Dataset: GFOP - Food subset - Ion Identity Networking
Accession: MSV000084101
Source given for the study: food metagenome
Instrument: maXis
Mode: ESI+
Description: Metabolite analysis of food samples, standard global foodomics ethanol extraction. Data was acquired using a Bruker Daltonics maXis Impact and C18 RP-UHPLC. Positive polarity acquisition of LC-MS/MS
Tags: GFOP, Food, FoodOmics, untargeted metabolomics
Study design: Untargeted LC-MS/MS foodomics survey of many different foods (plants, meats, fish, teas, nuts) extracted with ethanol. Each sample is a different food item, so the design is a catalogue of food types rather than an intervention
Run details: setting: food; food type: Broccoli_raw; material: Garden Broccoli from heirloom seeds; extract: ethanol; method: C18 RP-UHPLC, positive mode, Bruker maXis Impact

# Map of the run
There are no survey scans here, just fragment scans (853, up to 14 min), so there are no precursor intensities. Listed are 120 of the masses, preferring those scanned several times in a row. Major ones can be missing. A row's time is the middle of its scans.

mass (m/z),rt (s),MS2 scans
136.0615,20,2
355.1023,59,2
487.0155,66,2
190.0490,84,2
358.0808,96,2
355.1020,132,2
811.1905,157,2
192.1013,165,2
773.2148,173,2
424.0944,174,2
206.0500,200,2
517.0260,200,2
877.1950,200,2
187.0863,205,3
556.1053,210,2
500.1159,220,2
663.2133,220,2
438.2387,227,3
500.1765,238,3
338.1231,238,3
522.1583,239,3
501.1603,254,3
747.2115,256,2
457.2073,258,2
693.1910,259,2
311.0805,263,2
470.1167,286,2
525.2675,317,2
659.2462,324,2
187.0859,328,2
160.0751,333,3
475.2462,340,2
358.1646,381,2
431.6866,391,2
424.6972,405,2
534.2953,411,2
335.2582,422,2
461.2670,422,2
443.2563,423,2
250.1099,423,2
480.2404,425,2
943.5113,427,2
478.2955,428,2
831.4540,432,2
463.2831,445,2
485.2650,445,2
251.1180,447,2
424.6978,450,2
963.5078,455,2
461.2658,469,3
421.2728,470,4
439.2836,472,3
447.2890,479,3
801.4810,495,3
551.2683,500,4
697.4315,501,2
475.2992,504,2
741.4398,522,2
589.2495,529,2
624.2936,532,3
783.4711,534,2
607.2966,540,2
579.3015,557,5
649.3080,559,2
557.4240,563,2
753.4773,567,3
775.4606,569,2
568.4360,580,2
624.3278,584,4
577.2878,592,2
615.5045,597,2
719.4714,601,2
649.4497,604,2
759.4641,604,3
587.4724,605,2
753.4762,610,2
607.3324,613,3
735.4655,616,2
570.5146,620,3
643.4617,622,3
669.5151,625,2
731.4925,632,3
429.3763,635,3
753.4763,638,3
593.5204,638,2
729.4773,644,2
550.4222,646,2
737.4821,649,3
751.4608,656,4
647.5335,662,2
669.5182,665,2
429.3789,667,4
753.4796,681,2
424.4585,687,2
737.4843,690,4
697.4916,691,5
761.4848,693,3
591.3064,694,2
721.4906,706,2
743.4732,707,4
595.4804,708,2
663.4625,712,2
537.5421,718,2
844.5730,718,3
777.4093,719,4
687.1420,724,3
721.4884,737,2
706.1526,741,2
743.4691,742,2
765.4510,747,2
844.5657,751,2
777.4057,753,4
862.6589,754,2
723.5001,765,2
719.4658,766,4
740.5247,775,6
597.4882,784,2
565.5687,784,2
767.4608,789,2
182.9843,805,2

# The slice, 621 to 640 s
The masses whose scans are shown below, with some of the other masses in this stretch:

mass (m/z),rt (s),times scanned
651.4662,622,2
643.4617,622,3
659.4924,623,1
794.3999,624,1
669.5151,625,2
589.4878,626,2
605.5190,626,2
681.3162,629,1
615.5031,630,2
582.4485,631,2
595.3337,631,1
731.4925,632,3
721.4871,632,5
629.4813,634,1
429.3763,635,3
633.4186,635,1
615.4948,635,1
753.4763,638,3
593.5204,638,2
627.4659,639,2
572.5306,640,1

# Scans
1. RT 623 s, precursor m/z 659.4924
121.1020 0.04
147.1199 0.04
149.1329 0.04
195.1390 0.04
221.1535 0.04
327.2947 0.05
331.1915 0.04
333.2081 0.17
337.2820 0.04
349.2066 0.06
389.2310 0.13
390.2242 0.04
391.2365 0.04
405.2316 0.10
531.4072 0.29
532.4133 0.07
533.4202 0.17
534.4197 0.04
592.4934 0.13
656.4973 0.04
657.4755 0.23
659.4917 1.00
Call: Fragments with one fitting formula: 149.1329 C11H17+, 121.1020 C9H13+.

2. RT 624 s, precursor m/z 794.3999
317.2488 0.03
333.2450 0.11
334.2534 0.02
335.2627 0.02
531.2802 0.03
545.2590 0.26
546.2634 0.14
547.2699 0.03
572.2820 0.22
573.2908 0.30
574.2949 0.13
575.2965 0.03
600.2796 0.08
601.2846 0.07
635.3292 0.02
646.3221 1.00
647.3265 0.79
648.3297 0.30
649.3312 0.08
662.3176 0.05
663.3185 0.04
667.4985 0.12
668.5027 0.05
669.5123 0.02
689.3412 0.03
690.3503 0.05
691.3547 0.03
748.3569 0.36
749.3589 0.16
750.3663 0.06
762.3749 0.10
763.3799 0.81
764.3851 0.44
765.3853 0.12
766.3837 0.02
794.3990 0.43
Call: Neutral losses: CH2O to 764.3851, CH4O to 762.3749, C2H6O to 748.3569.

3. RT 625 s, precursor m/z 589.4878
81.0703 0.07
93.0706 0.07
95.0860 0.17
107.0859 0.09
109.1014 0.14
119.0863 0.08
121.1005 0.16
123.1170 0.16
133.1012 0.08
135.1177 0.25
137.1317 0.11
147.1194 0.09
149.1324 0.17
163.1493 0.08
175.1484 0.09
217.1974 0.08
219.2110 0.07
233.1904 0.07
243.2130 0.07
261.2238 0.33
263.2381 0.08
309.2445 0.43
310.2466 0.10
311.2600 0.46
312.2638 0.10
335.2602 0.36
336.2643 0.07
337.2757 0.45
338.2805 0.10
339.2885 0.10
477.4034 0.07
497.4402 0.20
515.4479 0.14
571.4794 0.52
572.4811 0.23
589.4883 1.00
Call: Neutral losses: H2O to 571.4794. Fragments with one fitting formula: 149.1324 C11H17+, 135.1177 C10H15+, 123.1170 C9H15+, 109.1014 C8H13+, 95.0860 C7H11+.

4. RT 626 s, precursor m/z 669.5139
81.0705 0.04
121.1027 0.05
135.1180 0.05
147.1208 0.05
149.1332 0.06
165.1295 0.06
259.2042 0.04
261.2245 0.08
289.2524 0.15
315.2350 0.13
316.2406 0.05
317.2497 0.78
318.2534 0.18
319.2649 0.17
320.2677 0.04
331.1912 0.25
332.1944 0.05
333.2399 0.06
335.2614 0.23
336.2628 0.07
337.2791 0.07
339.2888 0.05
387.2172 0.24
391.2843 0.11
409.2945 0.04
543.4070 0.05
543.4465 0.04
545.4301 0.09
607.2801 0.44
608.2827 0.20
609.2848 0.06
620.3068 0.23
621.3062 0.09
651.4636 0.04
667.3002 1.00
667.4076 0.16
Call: Fragments with one fitting formula: 149.1332 C11H17+, 135.1180 C10H15+.

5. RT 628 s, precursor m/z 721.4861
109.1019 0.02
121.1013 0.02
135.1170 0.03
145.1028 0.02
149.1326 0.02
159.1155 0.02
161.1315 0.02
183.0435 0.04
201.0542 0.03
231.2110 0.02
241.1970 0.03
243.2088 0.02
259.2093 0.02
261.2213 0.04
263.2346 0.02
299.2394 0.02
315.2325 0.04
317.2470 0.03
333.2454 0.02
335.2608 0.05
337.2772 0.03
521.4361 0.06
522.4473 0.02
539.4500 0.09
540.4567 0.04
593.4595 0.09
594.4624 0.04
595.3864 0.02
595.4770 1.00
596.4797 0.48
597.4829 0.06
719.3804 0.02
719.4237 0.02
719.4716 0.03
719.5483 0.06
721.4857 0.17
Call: Fragments: 595.4770 C39H63O4+, 593.4595 C39H61O4+. Tentatively CCC=CCC=CCC=CCC=CCCCCC(=O)OC(COC(=O)CCCCCCCC=CCC=CCCCCC)COP(=O)(O)OCC or a related isomer (C41H69O8P, [M+H]+).

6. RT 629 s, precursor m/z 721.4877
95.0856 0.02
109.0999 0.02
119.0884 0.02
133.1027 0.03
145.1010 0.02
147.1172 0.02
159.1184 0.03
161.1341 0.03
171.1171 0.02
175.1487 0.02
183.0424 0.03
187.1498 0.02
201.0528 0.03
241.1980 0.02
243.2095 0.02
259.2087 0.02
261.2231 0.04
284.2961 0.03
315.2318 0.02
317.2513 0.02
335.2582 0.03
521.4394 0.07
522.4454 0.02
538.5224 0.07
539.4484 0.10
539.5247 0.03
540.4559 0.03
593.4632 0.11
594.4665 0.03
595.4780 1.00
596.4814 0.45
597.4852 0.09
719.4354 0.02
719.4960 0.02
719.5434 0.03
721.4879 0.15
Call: Fragments: 593.4632 C36H66O4P+, 539.4484 C36H59O3+. Composition C41H70O8P+; not identified further.

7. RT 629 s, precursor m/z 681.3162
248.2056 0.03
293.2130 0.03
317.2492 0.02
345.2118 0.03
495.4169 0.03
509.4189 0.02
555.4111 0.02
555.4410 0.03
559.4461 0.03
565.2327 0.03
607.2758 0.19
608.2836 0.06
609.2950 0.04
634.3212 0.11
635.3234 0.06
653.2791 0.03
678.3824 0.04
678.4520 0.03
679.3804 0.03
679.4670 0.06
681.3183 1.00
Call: Tentative composition C38H47O11+. The selected precursor is its M+2 isotope peak.

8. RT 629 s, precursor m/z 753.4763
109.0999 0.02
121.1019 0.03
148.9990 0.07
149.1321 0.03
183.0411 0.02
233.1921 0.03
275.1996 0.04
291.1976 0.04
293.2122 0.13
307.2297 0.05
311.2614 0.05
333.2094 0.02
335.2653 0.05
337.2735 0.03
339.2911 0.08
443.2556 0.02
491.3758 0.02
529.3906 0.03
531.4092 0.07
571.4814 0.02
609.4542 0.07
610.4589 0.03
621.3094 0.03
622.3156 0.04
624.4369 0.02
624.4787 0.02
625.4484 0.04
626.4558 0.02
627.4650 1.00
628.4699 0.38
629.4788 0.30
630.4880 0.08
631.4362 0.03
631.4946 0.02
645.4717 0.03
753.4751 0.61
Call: Ranked ion formulas (unconfirmed): C36H69N2O14+ 0.15.

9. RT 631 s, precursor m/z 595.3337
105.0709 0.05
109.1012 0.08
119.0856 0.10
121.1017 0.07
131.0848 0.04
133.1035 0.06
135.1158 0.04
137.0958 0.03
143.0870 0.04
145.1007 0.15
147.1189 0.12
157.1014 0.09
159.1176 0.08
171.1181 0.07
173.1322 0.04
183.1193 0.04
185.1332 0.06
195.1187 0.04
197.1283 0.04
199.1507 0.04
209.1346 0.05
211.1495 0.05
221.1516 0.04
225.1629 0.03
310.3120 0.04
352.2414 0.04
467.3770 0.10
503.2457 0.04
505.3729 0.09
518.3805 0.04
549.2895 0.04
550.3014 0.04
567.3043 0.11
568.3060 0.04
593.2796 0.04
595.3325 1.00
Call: Neutral losses: C2H4 to 567.3043, C2H6O to 549.2895. Fragments with one fitting formula: 157.1014 C12H13+, 121.1017 C9H13+, 119.0856 C9H11+, 109.1012 C8H13+.

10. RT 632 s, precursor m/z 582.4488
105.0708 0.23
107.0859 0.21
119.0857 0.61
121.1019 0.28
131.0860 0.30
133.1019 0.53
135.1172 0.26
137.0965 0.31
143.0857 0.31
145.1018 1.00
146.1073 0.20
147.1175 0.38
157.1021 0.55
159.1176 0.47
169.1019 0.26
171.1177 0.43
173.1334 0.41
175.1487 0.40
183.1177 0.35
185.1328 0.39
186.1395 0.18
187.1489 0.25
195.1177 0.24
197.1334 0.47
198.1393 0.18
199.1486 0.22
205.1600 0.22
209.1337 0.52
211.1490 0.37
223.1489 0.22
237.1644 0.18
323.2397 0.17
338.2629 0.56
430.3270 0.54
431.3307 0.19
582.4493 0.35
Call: Fragments with one fitting formula: 145.1018 C11H13+, 143.0857 C11H11+, 133.1019 C10H13+, 131.0860 C10H11+, 119.0857 C9H11+. Ranked ion formulas (unconfirmed): C37H60NO4+ 0.26.

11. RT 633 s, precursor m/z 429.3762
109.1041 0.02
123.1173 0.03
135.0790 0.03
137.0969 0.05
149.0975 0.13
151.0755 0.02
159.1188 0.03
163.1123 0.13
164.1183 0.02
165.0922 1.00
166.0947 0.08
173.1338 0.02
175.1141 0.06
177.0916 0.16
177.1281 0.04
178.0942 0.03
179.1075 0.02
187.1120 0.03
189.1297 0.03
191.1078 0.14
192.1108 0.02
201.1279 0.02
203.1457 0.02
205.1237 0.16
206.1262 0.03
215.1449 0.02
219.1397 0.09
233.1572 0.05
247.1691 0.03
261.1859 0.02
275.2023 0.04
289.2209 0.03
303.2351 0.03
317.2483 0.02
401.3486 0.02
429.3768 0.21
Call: Composition C29H49O2+; not identified further.
Chance of each structure:
  Cc1c(C)c2c(c(C)c1O)C=CC(C)(CCCC(C)CCCC(C)CCCC(C)C)O2 as [M+H]+, p=0.12
  Tocopherylquinone, CC1=C(C)C(=O)C(CCC(C)(O)CCCC(C)CCCC(C)CCCC(C)C)=C(C)C1=O as [M+H-H2O]+, p=0.09
  Cc1c(C)c2c(c(C)c1O)CCC(C)(CCCC(C)CCCC(C)CCCC(C)(C)O)O2 as [M+H-H2O]+, p=0.04
  13-hydroxy-alpha-tocopherol, Cc1c(C)c2c(c(C)c1O)CCC(C)(CCCC(C)CCCC(C)CCCC(C)CO)O2 as [M+H-H2O]+, p=0.03
  not listed, p=0.72

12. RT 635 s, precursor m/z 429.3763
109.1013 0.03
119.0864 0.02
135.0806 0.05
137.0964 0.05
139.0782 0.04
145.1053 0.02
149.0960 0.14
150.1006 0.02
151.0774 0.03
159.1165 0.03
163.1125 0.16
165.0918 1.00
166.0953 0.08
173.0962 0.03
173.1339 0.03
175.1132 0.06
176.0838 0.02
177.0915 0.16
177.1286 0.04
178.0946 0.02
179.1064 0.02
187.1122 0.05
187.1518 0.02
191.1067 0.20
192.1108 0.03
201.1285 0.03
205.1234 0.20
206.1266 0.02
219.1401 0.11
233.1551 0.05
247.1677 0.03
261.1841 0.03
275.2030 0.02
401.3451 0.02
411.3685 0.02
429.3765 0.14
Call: Composition C29H49O2+; not identified further. This scan alone may not settle the call.

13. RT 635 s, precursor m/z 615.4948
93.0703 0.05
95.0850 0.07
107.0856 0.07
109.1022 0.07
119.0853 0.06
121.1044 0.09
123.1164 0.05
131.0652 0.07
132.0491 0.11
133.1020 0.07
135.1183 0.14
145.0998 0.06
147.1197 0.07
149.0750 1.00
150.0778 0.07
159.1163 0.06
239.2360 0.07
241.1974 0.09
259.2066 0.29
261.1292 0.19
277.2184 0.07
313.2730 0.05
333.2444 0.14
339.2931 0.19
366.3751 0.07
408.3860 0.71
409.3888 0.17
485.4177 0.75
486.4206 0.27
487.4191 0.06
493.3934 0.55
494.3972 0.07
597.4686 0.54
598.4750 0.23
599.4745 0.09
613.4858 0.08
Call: Composition C39H67O5+; not identified further. This scan alone may not settle the call.

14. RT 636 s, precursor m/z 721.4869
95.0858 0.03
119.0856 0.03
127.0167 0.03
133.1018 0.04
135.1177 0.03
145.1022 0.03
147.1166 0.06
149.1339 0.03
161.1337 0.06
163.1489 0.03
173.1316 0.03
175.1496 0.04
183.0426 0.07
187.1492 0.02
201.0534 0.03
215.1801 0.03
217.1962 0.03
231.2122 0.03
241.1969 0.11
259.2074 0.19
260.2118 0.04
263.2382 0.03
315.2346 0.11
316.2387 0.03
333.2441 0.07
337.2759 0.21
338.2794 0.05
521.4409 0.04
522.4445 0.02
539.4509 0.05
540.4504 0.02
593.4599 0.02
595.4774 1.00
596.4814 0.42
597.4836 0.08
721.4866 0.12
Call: Composition C41H70O8P+; not identified further.

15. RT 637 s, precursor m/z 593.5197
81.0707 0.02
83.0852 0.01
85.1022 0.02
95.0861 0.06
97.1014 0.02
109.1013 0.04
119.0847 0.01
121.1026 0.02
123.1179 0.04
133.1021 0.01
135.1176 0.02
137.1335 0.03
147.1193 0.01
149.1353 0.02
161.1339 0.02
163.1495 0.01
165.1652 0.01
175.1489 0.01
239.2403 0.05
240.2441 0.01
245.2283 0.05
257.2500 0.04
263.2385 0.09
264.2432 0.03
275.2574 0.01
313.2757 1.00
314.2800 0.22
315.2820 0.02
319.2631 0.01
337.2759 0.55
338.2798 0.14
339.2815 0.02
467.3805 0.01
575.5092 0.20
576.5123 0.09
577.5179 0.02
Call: Neutral losses: H2O to 575.5092. Assigned ions: 337.2759 C21H37O3+, 313.2757 C19H37O3+. Tentative composition C37H69O5+.

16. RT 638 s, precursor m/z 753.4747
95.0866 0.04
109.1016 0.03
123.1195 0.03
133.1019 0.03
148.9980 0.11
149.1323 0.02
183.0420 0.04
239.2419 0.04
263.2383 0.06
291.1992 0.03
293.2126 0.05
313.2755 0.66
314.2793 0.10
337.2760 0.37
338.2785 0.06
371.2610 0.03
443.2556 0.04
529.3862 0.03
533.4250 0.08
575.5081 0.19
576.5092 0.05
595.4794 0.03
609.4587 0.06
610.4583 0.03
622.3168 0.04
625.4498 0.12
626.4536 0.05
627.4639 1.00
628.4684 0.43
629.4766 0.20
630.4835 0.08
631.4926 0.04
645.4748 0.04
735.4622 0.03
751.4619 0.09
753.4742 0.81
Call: Ranked ion formulas (unconfirmed): C36H69N2O14+ 0.18.

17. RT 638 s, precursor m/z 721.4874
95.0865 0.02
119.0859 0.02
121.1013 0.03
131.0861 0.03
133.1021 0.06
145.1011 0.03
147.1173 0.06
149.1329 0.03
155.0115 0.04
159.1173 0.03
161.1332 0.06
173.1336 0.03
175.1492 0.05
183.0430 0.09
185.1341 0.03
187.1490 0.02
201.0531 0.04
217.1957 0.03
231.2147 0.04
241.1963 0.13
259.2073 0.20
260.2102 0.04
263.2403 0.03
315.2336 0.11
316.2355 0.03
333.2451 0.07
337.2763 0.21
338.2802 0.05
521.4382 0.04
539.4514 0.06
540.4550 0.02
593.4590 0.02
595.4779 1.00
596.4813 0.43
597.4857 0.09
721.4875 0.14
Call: Composition C41H70O8P+; not identified further. Class: Glycerophospholipids.

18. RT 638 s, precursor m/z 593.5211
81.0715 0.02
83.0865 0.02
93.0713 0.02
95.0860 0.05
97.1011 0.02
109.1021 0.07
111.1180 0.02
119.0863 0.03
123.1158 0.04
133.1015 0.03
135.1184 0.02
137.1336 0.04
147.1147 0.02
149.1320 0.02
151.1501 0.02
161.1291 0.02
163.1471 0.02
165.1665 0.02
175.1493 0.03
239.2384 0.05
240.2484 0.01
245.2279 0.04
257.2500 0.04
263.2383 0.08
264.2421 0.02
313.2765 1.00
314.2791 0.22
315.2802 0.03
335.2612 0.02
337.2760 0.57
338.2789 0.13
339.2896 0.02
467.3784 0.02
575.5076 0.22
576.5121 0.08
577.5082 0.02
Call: Neutral losses: H2O to 575.5076. Composition C37H69O5+; not identified further.

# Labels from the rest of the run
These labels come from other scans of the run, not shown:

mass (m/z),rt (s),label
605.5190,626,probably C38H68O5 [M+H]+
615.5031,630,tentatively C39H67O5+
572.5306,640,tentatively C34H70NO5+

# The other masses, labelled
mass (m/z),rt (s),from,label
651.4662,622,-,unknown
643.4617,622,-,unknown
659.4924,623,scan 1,unknown
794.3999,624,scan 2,unknown
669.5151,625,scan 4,unknown
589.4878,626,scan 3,unknown
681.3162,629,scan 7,perhaps an isotope peak of C38H47O11+
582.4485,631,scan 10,unknown
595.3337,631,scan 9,unknown
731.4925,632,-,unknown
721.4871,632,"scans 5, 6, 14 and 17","tentatively CCC=CCC=CCC=CCC=CCCCCC(=O)OC(COC(=O)CCCCCCCC=CCC=CCCCCC)COP(=O)(O)OCC or an isomer, C41H69O8P [M+H]+"
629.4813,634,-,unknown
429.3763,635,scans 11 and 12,C29H49O2+
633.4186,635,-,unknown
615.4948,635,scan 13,probably C39H67O5+
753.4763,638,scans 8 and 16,unknown
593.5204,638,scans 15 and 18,tentatively C37H69O5+
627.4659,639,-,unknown